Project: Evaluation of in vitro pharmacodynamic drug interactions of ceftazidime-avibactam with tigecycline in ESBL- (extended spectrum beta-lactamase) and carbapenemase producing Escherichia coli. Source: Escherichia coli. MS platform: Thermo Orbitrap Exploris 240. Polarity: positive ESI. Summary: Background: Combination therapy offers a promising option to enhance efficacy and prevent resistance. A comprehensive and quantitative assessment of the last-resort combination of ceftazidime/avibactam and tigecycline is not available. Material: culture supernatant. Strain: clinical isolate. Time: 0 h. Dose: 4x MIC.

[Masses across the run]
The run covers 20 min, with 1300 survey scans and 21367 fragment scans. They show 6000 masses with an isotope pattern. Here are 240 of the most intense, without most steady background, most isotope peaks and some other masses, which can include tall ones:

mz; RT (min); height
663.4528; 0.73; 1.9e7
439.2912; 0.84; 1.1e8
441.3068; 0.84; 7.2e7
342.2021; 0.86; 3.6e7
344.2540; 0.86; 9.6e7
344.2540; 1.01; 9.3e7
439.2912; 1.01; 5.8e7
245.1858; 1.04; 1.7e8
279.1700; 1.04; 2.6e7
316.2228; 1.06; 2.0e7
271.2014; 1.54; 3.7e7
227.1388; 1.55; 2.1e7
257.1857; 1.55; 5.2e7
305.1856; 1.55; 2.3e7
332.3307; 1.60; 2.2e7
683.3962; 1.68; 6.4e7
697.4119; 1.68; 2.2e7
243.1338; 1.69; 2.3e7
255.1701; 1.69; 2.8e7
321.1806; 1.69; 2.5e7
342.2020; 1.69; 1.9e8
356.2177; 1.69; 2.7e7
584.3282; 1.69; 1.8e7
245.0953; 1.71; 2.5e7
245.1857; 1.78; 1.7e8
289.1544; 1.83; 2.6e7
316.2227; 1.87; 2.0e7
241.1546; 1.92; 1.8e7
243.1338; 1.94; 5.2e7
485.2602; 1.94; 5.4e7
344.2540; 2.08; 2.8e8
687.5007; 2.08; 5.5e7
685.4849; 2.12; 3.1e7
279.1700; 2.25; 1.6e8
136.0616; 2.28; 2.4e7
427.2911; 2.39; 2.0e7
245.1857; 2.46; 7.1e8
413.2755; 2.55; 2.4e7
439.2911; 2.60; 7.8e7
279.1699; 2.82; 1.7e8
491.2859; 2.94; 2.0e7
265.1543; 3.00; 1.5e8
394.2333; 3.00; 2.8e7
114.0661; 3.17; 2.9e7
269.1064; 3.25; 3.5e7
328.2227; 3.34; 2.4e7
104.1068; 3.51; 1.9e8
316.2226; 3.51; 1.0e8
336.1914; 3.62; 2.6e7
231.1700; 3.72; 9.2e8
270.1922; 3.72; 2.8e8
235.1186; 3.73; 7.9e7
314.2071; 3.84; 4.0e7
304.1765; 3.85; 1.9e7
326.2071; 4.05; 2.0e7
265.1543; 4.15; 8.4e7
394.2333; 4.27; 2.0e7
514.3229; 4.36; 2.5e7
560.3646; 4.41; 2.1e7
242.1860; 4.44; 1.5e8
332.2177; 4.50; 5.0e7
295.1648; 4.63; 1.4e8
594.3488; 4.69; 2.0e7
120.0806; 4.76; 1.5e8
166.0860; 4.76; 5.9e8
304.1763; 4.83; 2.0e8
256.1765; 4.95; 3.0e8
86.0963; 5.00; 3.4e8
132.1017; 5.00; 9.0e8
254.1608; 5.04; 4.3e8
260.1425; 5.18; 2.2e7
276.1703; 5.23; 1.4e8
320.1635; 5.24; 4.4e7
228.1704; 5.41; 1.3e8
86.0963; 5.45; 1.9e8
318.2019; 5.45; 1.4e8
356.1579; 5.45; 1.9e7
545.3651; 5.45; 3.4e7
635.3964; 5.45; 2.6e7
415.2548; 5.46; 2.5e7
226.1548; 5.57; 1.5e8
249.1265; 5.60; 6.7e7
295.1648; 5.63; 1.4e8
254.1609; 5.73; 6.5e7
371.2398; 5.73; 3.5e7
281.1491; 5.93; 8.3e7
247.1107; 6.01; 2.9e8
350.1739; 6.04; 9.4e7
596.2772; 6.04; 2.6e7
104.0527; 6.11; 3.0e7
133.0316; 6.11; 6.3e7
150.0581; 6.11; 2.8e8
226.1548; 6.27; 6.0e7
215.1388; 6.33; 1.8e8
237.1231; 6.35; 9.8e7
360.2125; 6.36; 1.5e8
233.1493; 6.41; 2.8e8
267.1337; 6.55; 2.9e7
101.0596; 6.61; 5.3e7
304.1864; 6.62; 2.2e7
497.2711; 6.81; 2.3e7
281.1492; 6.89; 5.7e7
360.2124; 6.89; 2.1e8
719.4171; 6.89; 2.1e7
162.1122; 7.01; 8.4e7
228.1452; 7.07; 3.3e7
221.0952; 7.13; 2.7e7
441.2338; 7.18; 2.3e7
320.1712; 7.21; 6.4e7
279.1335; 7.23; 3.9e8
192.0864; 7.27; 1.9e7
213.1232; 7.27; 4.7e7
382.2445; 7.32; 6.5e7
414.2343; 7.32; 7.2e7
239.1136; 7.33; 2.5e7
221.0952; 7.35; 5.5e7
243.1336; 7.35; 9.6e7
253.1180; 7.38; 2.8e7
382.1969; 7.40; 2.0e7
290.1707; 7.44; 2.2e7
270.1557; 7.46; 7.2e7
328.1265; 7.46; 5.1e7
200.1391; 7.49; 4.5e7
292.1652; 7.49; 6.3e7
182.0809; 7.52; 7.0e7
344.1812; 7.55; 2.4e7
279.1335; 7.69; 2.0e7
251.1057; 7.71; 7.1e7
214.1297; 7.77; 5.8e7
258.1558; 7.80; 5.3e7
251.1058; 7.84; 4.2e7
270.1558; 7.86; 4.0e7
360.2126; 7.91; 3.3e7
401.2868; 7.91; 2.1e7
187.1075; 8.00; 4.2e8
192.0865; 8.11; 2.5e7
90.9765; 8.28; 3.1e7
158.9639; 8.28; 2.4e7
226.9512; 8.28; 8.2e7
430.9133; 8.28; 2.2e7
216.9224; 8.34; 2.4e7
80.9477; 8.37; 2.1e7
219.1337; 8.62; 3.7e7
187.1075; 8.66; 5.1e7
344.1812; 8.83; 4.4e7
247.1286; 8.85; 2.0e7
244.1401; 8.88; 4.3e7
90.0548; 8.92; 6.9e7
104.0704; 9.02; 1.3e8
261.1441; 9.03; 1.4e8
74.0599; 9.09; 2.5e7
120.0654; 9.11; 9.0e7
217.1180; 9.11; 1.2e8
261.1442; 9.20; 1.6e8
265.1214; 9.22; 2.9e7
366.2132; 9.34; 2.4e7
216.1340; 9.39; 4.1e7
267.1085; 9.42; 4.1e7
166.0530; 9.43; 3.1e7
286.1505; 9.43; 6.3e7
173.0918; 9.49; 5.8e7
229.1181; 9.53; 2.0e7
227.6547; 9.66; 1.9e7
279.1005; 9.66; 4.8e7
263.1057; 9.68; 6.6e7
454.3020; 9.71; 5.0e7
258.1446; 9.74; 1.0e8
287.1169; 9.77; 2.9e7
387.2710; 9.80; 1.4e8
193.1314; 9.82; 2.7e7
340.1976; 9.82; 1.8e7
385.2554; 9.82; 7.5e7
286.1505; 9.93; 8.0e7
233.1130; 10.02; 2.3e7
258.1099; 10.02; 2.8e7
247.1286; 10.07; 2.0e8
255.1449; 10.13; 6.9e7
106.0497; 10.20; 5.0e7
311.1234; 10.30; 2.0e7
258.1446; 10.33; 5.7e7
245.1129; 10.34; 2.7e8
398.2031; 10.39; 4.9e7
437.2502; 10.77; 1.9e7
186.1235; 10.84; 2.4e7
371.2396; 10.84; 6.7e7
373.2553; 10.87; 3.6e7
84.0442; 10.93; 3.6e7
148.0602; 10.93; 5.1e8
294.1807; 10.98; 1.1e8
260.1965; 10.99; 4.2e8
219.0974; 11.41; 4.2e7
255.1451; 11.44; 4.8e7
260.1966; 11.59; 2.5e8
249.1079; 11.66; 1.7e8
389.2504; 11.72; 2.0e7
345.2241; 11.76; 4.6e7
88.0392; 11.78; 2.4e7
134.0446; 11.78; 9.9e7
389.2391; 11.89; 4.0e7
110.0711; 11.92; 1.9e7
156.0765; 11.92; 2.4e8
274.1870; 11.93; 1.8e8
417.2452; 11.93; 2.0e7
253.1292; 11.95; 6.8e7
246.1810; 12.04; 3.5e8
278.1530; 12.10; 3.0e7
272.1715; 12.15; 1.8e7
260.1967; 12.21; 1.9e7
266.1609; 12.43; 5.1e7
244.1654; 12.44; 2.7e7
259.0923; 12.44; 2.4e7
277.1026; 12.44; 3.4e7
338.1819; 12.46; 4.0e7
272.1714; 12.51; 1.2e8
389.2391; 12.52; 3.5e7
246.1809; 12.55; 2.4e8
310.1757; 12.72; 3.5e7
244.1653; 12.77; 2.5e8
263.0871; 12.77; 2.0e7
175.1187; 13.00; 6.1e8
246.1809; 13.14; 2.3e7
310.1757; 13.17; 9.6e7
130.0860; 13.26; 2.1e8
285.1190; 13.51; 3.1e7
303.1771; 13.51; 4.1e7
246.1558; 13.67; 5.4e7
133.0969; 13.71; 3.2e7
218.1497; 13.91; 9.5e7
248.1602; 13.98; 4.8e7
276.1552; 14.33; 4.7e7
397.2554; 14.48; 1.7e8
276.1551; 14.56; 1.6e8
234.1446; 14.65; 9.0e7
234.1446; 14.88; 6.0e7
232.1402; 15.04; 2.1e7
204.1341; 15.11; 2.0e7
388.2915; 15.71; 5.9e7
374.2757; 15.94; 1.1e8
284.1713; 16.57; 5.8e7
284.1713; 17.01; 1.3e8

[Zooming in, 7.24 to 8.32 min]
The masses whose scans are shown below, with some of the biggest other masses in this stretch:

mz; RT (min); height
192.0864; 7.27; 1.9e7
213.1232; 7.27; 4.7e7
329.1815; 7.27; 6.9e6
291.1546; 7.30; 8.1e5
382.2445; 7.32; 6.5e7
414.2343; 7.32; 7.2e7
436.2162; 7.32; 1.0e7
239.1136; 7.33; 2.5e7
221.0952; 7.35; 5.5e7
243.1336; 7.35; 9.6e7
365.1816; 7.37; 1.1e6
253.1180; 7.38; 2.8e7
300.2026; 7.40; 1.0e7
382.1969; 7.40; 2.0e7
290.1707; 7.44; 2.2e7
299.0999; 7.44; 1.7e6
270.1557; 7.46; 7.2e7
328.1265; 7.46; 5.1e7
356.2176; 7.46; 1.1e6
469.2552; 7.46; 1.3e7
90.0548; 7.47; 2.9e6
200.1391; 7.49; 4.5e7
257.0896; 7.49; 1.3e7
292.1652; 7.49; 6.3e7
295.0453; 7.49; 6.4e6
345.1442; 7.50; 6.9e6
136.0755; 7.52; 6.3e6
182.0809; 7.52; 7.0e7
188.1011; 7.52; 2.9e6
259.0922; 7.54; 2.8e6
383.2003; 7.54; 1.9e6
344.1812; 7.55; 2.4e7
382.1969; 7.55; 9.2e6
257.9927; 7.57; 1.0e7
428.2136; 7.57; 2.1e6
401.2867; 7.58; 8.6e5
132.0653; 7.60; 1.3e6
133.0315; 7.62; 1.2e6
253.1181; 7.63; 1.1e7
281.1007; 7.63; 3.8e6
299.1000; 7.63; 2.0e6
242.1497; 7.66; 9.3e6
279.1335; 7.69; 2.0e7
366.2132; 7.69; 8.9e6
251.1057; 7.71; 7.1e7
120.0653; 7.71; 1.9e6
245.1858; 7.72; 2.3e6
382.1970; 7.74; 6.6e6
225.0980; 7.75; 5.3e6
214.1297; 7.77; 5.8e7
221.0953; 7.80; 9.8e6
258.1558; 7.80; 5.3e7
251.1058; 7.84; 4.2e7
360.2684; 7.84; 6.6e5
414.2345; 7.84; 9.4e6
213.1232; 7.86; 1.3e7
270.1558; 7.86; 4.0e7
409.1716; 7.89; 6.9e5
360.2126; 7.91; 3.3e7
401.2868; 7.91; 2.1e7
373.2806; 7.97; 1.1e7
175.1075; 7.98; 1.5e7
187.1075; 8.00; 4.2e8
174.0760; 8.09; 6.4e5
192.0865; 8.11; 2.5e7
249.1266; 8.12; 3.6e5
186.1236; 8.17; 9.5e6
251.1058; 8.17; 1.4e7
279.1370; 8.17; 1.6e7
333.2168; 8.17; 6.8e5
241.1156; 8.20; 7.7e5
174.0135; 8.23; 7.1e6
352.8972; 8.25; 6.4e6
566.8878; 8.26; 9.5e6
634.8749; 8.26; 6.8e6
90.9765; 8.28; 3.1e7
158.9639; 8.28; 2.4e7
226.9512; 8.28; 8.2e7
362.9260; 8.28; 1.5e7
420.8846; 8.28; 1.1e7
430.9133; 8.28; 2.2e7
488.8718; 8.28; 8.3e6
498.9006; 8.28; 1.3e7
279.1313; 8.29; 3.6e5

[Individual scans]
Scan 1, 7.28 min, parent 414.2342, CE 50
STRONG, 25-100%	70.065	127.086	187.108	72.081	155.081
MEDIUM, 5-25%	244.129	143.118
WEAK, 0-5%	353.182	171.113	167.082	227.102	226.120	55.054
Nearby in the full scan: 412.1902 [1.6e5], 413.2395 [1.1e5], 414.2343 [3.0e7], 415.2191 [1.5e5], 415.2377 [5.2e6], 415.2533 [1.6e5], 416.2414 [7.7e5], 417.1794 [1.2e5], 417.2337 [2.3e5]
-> Tentatively CC(N)C(=O)NC(C(=O)NCC(=O)N1CCCC1C(=O)NC(C)C(=O)O)C(C)C or a related isomer (C18H31N5O6, [M+H]+). Confidence 0.51.
Ranked candidates for C18H31N5O6 [M+H]+: CC(N)C(=O)NC(C(=O)NCC(=O)N1CCCC1C(=O)NC(C)C(=O)O)C(C)C, p=0.39; CC(NC(=O)C1CCCN1C(=O)CNC(=O)C(C)NC(=O)C(N)C(C)C)C(=O)O (in silico), p=0.03; something else, p=0.58

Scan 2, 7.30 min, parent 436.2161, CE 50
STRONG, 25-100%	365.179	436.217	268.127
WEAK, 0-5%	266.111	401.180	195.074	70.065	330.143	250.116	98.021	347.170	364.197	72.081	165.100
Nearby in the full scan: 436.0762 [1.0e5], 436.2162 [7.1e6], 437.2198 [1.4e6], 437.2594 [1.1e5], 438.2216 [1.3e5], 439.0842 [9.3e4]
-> Appears at about the same time as scan 1, and together they fit one molecule, C18H31N5O6, as [M+H]+ there and [M+Na]+ here. So this ion is probably C18H31N5NaO6+.
Ranked candidates for C18H31N5O6 [M+Na]+: CC(N)C(=O)NC(C(=O)NCC(=O)N1CCCC1C(=O)NC(C)C(=O)O)C(C)C, p=0.43; something else, p=0.57

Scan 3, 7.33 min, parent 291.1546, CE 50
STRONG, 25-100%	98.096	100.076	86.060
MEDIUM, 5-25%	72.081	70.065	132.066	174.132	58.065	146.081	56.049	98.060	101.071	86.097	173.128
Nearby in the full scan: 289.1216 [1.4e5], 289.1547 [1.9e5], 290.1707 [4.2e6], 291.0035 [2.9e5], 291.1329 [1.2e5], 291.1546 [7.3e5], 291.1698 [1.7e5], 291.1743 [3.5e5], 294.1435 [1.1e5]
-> Likely formula C12H22N2O6 ([M+H]+, ion C12H23N2O6+). Confidence 0.84. The spectrum may be mixed.
Ranked candidates for C12H22N2O6 [M+H]+: O=C(O)CN1CCOCCN(CC(=O)O)CCOCC1, p=0.11; something else, p=0.89

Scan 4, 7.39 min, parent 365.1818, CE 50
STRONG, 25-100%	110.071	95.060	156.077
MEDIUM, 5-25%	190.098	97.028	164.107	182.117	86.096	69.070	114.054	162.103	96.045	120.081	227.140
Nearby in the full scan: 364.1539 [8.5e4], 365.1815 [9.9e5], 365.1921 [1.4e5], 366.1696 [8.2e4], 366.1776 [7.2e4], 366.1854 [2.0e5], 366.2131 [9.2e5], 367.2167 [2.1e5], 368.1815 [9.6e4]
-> Tentative composition C17H25N4O5+. Confidence 0.65.

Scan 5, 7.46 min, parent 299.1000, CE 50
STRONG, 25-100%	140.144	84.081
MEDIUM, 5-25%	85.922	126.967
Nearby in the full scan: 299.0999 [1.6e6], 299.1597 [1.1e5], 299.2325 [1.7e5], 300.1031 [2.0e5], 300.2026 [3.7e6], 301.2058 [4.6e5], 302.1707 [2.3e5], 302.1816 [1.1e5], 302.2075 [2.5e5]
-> Likely formula C11H20N2O5 ([M+K]+, ion C11H20KN2O5+). Another ion of the same compound would help confirm this. Confidence 0.90.

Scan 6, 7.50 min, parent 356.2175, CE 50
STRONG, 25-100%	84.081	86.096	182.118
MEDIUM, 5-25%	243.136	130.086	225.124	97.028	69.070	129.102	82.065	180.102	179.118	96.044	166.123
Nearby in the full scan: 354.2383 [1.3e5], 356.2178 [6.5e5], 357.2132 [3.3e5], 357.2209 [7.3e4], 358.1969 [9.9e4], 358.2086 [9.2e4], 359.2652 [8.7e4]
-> Fragments: 86.096 C5H12N+, 84.081 C5H10N+. Likely formula C17H29N3O5 ([M+H]+, ion C17H30N3O5+). Confidence 0.77. Class: Carboxylic acids and derivatives.

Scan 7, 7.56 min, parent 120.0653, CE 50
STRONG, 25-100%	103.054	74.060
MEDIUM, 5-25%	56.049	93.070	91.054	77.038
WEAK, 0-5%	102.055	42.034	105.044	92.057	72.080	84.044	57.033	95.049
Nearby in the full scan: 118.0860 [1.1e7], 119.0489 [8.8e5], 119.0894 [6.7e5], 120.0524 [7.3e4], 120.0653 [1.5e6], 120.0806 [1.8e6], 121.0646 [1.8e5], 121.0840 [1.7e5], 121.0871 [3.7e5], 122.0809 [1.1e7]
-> The ion is C4H10NO3+. The spectrum may be mixed.

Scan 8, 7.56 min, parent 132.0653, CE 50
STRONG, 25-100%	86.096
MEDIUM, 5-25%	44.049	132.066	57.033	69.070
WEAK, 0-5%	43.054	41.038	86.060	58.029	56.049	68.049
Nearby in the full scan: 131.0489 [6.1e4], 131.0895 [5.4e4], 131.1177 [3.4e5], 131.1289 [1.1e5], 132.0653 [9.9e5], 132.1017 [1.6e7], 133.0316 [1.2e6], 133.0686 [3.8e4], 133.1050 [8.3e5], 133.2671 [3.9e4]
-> Peaks explained: 57.033 C3H5O+, 44.049 C2H6N+. The ion is C5H10NO3+. Some main peaks are unassigned, so the spectrum may be mixed. The spectrum may be mixed.

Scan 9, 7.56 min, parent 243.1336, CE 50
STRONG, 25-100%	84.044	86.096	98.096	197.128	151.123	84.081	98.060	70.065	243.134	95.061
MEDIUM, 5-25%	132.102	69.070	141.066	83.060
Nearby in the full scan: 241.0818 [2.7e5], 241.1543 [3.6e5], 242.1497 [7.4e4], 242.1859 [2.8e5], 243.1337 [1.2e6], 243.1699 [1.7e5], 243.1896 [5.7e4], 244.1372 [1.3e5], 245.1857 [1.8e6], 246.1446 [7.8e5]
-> The ion is C11H19N2O4+. A better scan would help confirm this. Confidence 0.97.

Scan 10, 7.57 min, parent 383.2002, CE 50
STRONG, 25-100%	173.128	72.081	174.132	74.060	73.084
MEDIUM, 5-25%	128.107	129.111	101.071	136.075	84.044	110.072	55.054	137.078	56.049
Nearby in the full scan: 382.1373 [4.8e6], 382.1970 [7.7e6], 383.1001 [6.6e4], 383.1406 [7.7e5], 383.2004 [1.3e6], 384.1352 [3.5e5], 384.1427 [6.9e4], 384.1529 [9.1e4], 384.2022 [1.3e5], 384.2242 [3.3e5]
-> Likely formula C18H27N3O6 ([M+H]+, ion C18H28N3O6+). The selected precursor is its M+1 isotope peak. Confidence 0.93.

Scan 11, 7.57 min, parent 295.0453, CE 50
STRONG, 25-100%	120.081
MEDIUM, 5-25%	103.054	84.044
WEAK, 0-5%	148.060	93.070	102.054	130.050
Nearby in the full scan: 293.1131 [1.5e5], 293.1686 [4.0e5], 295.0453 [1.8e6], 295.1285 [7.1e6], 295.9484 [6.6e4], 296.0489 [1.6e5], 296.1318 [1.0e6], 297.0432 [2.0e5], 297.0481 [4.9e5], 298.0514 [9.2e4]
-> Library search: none. Formula: undetermined. Low-mass fragments fit 103.054 C8H7+, 84.044 C4H6NO+. The spectrum may be mixed.

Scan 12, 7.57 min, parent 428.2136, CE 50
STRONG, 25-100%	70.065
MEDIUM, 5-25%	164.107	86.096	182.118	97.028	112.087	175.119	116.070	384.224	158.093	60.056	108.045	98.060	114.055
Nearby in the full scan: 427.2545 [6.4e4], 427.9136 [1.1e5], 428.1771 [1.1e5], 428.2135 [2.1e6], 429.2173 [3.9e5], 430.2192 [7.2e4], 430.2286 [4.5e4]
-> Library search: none. Formula candidates: C18H30N5O7+, score 0.46. Losses from the precursor: CO2 to 384.224. Low-mass fragments fit 116.070 C5H10NO2+, 112.087 C5H10N3+, 97.028 C5H5O2+, 86.096 C5H12N+, 70.065 C4H8N+. Possible markers: 86.096 (leucine or isoleucine immonium), 70.065 (proline immonium).

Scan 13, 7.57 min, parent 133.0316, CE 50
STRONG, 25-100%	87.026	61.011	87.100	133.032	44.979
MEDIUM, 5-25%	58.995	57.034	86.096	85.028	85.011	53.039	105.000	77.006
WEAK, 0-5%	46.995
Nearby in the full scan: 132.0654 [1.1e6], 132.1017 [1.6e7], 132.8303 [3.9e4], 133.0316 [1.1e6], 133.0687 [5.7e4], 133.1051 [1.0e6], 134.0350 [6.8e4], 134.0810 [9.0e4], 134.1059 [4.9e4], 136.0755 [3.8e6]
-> Fragments: 87.026 C4H7S+, 61.011 C2H5S+, 58.995 C2H3S+, 44.979 CHS+. Likely formula C5H8O2S ([M+H]+, ion C5H9O2S+). Confidence 0.73. The spectrum may be mixed.
Ranked candidates for C5H8O2S [M+H]+: 3-methylsulfanyloxolan-2-one, CSC1CCOC1=O, p=0.19; something else, p=0.81

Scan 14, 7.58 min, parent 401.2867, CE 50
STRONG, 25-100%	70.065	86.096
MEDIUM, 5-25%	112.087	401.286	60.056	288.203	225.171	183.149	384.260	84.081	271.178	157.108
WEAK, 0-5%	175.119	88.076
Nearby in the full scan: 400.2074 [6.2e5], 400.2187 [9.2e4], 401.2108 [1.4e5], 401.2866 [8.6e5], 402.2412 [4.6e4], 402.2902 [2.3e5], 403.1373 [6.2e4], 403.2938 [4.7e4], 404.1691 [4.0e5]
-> Tentatively Arg-Ile-Ile, CCC(C)C(NC(=O)C(NC(=O)C(N)CCCN=C(N)N)C(C)CC)C(=O)O or a related isomer (C18H36N6O4, [M+H]+). Confidence 0.52.
Ranked candidates for C18H36N6O4 [M+H]+: Arg-Ile-Ile, CCC(C)C(NC(=O)C(NC(=O)C(N)CCCN=C(N)N)C(C)CC)C(=O)O, p=0.11; Arg-Leu-Leu, CC(C)CC(NC(=O)C(CC(C)C)NC(=O)C(N)CCCN=C(N)N)C(=O)O, p=0.05; Arg-Leu-Ile, CCC(C)C(NC(=O)C(CC(C)C)NC(=O)C(N)CCCN=C(N)N)C(=O)O, p=0.04; something else, p=0.80

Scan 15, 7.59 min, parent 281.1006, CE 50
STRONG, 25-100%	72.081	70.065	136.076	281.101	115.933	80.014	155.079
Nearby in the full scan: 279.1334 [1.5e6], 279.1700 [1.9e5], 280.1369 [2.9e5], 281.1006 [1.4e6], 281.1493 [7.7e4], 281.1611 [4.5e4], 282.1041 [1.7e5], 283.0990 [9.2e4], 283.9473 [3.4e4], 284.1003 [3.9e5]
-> Likely formula C13H14N4O2 ([M+Na]+, ion C13H14N4NaO2+). A better scan would help confirm this. Confidence 0.77.
Ranked candidates for C13H14N4O2 [M+Na]+: 1-[2-(dimethylamino)ethyl]chromeno[3,4-d]triazol-4-one, CN(C)CCn1nnc2c(=O)oc3ccccc3c21, p=0.34; something else, p=0.66

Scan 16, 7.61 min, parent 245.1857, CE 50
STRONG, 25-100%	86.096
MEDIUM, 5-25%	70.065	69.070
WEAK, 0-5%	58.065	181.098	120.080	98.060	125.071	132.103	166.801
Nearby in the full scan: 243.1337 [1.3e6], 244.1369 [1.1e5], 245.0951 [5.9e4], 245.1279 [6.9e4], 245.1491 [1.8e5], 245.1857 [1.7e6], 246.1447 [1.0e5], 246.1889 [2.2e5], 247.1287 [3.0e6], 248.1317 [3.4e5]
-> Assigned product ions: 86.096 C5H12N+, 70.065 C4H8N+, 69.070 C5H9+, 58.065 C3H8N+. Tentatively H-Leu-Ile-OH, CCC(C)C(NC(=O)C(N)CC(C)C)C(=O)O or a related isomer (C12H24N2O3, [M+H]+). Confidence 0.57.

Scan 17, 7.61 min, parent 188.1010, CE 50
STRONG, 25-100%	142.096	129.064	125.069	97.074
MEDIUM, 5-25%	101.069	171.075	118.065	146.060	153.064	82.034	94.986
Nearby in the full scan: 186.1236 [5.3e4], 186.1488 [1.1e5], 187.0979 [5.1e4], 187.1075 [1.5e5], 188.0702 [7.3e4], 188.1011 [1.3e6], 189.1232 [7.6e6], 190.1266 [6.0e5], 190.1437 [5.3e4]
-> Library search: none. Formula: undetermined. Losses from the precursor: NH3 to 171.075, H2O + NH3 to 153.064, CH2O2 to 142.096.

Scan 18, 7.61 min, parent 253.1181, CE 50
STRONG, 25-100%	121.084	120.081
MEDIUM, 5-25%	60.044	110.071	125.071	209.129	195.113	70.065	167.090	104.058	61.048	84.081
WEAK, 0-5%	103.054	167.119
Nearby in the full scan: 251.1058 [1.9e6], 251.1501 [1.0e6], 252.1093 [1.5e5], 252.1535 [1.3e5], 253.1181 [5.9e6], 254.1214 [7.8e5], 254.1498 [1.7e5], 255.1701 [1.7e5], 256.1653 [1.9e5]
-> The ion is C12H17N2O4+. Some main peaks are unassigned, so the spectrum may be mixed.

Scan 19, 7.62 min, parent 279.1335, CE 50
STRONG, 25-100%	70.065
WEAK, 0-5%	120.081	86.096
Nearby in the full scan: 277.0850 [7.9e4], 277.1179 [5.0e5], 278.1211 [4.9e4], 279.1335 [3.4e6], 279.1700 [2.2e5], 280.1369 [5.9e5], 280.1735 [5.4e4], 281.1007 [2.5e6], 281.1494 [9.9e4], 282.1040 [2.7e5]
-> Tentative composition C14H19N2O4+. Confidence 0.82.
Ranked candidates for C14H18N2O4 [M+H]+: prolyltyrosine, O=C(O)C(Cc1ccc(O)cc1)NC(=O)C1CCCN1, p=0.44; something else, p=0.56

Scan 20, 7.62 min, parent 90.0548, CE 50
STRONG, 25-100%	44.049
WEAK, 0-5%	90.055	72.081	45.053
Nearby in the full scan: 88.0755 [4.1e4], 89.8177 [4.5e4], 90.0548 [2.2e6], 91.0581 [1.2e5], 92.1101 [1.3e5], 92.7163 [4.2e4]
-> [M+H]+ of C3H7NO2; best candidate, uncertain: Alanine, CC(N)C(=O)O. Confidence 0.51.
Ranked candidates for C3H7NO2 [M+H]+: Alanine, CC(N)C(=O)O, p=0.51; Sarcosine, CNCC(=O)O, p=0.13; something else, p=0.36

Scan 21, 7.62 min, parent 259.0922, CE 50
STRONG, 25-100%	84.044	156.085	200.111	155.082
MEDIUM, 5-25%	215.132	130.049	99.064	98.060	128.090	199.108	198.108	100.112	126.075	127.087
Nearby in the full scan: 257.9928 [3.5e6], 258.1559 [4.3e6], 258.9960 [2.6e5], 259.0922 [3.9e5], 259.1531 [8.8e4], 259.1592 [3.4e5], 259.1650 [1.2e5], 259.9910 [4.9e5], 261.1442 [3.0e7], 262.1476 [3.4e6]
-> The ion is C10H15N2O6+. A better scan would help confirm this. Confidence 0.91. The spectrum may be mixed.

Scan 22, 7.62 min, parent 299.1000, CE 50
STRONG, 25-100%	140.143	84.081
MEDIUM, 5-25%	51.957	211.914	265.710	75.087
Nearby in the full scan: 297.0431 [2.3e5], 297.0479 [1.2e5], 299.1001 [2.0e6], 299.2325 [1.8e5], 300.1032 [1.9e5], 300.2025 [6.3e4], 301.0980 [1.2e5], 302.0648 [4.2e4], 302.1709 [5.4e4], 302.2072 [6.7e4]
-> Tentatively Isoleucylglutamate, CCC(C)C(N)C(=O)NC(CCC(=O)O)C(=O)O or a related isomer (C11H20N2O5, [M+K]+). Confidence 0.58. Class: Carboxylic acids and derivatives. Another ion of the same compound would help confirm this.

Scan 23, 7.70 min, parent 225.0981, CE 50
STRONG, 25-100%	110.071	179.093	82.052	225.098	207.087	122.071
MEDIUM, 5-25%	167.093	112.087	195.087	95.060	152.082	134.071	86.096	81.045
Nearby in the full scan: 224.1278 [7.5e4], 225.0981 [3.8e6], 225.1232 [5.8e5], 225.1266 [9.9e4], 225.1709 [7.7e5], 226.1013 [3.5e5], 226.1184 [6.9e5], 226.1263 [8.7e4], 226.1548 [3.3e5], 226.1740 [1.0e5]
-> The ion is C9H13N4O3+. Confidence 0.99.

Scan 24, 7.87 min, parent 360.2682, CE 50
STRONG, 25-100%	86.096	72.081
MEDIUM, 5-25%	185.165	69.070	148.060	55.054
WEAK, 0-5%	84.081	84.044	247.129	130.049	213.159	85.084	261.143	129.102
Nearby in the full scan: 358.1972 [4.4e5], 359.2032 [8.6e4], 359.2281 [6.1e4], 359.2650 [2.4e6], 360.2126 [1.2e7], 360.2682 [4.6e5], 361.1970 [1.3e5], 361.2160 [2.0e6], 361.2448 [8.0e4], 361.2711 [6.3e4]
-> Tentative composition C17H35N4O4+. The selected precursor is its M+1 isotope peak. Confidence 0.83. The spectrum may be mixed.

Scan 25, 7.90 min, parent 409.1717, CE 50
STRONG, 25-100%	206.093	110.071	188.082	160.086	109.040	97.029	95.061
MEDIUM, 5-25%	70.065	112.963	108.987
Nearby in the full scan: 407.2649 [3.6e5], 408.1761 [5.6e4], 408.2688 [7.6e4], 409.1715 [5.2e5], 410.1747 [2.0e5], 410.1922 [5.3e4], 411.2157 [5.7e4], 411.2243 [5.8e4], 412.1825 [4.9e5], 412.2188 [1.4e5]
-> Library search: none. Formula candidates: C18H25N4O7+, score 0.32. Losses from the precursor: C8H13NO5 to 206.093. Low-mass fragments fit 110.071 C5H8N3+, 109.040 C5H5N2O+, 97.029 C5H5O2+, 95.061 C5H7N2+, 70.065 C4H8N+. Possible markers: 110.071 (histidine immonium), 70.065 (proline immonium).

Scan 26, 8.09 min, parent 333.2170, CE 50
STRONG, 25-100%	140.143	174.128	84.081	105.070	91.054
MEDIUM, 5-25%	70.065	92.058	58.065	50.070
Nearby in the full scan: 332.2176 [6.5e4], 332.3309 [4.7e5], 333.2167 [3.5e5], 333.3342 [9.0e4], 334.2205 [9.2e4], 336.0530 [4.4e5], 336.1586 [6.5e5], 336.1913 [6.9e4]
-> Fragments: 174.128 C12H16N+, 140.143 C9H18N+, 84.081 C5H10N+. Likely formula C19H28N2O3 ([M+H]+, ion C19H29N2O3+). Confidence 0.78. Class: Carboxylic acids and derivatives.
Ranked candidates for C19H28N2O3 [M+H]+: CCCCCN1CCCC1C(=O)NC(Cc1ccccc1)C(=O)O, p=0.10; something else, p=0.90

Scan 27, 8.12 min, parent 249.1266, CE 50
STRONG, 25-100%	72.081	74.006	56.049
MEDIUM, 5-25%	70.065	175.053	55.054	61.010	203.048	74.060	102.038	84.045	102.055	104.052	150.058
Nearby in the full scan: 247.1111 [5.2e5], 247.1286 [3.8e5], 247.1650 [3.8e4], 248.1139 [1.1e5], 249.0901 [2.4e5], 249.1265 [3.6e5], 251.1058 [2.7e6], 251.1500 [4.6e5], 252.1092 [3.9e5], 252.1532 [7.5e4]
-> Likely formula C10H20N2O3S ([M+H]+, ion C10H21N2O3S+). Confidence 0.93.

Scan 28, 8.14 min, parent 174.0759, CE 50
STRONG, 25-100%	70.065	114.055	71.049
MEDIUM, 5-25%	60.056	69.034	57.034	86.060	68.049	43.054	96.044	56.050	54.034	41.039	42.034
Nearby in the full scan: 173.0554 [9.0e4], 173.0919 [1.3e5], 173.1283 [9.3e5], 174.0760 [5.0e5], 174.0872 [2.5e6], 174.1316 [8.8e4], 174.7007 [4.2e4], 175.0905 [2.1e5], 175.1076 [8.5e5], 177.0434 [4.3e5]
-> Likely formula C7H11NO4 ([M+H]+, ion C7H12NO4+). Confidence 0.75. The spectrum may be mixed.

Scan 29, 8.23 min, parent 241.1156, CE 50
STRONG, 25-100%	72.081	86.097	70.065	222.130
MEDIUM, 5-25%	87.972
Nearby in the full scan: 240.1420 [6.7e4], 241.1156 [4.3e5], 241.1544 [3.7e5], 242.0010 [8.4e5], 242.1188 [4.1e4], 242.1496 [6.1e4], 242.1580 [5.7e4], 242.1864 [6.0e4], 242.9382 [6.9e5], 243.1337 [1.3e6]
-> The ion is C9H18N2NaO4+. Another ion of the same compound would help confirm this. Confidence 0.93.

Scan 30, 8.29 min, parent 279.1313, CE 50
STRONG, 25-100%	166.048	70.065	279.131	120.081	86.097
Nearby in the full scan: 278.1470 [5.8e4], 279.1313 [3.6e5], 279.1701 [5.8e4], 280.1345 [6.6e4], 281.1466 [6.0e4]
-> The ion is C12H20N2NaO4+. Another ion of the same compound would help confirm this. Confidence 0.98.

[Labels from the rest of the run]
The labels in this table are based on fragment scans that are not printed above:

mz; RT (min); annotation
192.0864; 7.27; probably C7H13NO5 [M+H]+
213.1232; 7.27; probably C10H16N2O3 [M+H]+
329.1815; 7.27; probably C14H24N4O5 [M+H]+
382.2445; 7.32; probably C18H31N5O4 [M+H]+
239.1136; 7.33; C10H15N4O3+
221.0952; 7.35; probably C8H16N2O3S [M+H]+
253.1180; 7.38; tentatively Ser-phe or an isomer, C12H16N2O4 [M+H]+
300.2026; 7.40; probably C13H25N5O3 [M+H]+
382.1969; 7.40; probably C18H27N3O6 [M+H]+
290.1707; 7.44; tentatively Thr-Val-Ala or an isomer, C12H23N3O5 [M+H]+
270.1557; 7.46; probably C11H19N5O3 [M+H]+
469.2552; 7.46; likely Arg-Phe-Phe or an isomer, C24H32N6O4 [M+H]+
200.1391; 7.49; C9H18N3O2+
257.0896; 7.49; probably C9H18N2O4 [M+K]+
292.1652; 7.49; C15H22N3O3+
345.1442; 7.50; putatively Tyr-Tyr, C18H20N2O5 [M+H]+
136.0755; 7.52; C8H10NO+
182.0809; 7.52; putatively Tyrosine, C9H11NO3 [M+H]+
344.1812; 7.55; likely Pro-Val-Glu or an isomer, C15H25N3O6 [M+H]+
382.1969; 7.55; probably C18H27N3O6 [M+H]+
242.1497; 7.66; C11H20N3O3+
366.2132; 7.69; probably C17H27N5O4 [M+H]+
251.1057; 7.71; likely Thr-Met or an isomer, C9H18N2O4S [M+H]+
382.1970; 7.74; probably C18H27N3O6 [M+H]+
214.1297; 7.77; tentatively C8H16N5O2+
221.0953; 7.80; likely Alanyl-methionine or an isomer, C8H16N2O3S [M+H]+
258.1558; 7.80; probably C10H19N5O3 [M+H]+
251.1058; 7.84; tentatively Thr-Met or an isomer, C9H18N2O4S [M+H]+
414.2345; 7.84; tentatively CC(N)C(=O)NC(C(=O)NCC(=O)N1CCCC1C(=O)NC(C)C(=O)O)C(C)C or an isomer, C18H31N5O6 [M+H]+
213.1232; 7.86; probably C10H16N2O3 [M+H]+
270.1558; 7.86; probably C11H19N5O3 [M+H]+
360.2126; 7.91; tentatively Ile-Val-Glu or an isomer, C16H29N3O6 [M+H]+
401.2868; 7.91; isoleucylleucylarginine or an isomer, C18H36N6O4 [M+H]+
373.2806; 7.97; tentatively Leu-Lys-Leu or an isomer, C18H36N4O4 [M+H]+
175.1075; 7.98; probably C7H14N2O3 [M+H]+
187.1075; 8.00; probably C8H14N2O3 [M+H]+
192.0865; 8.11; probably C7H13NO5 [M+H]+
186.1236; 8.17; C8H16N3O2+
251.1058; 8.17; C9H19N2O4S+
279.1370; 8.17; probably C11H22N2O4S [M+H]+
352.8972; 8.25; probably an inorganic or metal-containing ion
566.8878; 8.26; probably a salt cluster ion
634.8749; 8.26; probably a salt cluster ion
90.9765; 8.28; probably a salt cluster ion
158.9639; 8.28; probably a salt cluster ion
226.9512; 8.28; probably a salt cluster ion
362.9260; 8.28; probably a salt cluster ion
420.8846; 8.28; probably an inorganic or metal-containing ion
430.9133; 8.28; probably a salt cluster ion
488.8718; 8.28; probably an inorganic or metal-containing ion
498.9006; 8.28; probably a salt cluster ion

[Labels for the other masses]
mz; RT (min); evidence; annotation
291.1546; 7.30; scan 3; probably C12H22N2O6 [M+H]+ (the spectrum may be mixed)
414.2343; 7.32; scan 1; tentatively CC(N)C(=O)NC(C(=O)NCC(=O)N1CCCC1C(=O)NC(C)C(=O)O)C(C)C or an isomer, C18H31N5O6 [M+H]+
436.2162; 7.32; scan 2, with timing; probably [M+Na]+ of the molecule that gives 414.2343 (C18H31N5O6)
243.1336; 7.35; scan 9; probably C11H19N2O4+
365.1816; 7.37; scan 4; tentatively C17H25N4O5+
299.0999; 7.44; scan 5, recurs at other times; probably C11H20N2O5 [M+K]+ (perhaps background, or a peak's tail)
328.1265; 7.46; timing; probably [M+K]+ of the molecule that gives 290.1707 (tentatively Thr-Val-Ala or an isomer)
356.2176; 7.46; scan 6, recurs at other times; probably C17H29N3O5 [M+H]+ (perhaps background, or a peak's tail)
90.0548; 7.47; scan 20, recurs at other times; tentatively Alanine, C3H7NO2 [M+H]+ (perhaps background, or a peak's tail)
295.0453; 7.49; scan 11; not assigned
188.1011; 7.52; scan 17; not assigned
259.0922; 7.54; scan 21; probably C10H15N2O6+ (the spectrum may be mixed)
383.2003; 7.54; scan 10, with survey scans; probably an isotope peak of 382.1969
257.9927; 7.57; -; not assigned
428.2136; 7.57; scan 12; not assigned
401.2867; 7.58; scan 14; tentatively Arg-Ile-Ile or an isomer, C18H36N6O4 [M+H]+
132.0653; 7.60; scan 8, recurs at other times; probably C5H10NO3+ (the spectrum may be mixed) (perhaps background, or a peak's tail)
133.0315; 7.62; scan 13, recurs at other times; probably C5H8O2S [M+H]+ (the spectrum may be mixed) (perhaps background, or a peak's tail)
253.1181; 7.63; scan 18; probably C12H17N2O4+ (the spectrum may be mixed)
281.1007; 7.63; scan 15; probably C13H14N4O2 [M+Na]+
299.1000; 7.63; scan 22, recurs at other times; tentatively Isoleucylglutamate or an isomer, C11H20N2O5 [M+K]+ (perhaps background, or a peak's tail)
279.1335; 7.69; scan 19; tentatively C14H19N2O4+
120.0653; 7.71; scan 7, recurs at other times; probably C4H10NO3+ (the spectrum may be mixed) (perhaps background, or a peak's tail)
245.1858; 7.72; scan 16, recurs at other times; tentatively H-Leu-Ile-OH or an isomer, C12H24N2O3 [M+H]+ (perhaps background, or a peak's tail)
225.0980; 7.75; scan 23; C9H13N4O3+
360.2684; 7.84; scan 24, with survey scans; probably an isotope peak of 359.2650
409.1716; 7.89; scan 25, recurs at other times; not assigned (perhaps background, or a peak's tail)
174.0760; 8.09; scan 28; probably C7H11NO4 [M+H]+ (the spectrum may be mixed)
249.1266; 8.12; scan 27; probably C10H20N2O3S [M+H]+
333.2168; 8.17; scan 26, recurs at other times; probably C19H28N2O3 [M+H]+ (perhaps background, or a peak's tail)
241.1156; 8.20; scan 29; probably C9H18N2NaO4+
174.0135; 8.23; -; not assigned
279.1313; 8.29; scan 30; probably C12H20N2NaO4+

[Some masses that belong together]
- At 7.32 min, 2 masses probably come from one molecule, tentatively CC(N)C(=O)NC(C(=O)NCC(=O)N1CCCC1C(=O)NC(C)C(=O)O)C(C)C or an isomer (C18H31N5O6): 414.2343 [M+H]+ and 436.2162 [M+Na]+.
- At 7.44 min, 2 masses probably come from one molecule, tentatively Thr-Val-Ala or an isomer (C12H23N3O5): 290.1707 [M+H]+ and 328.1265 [M+K]+.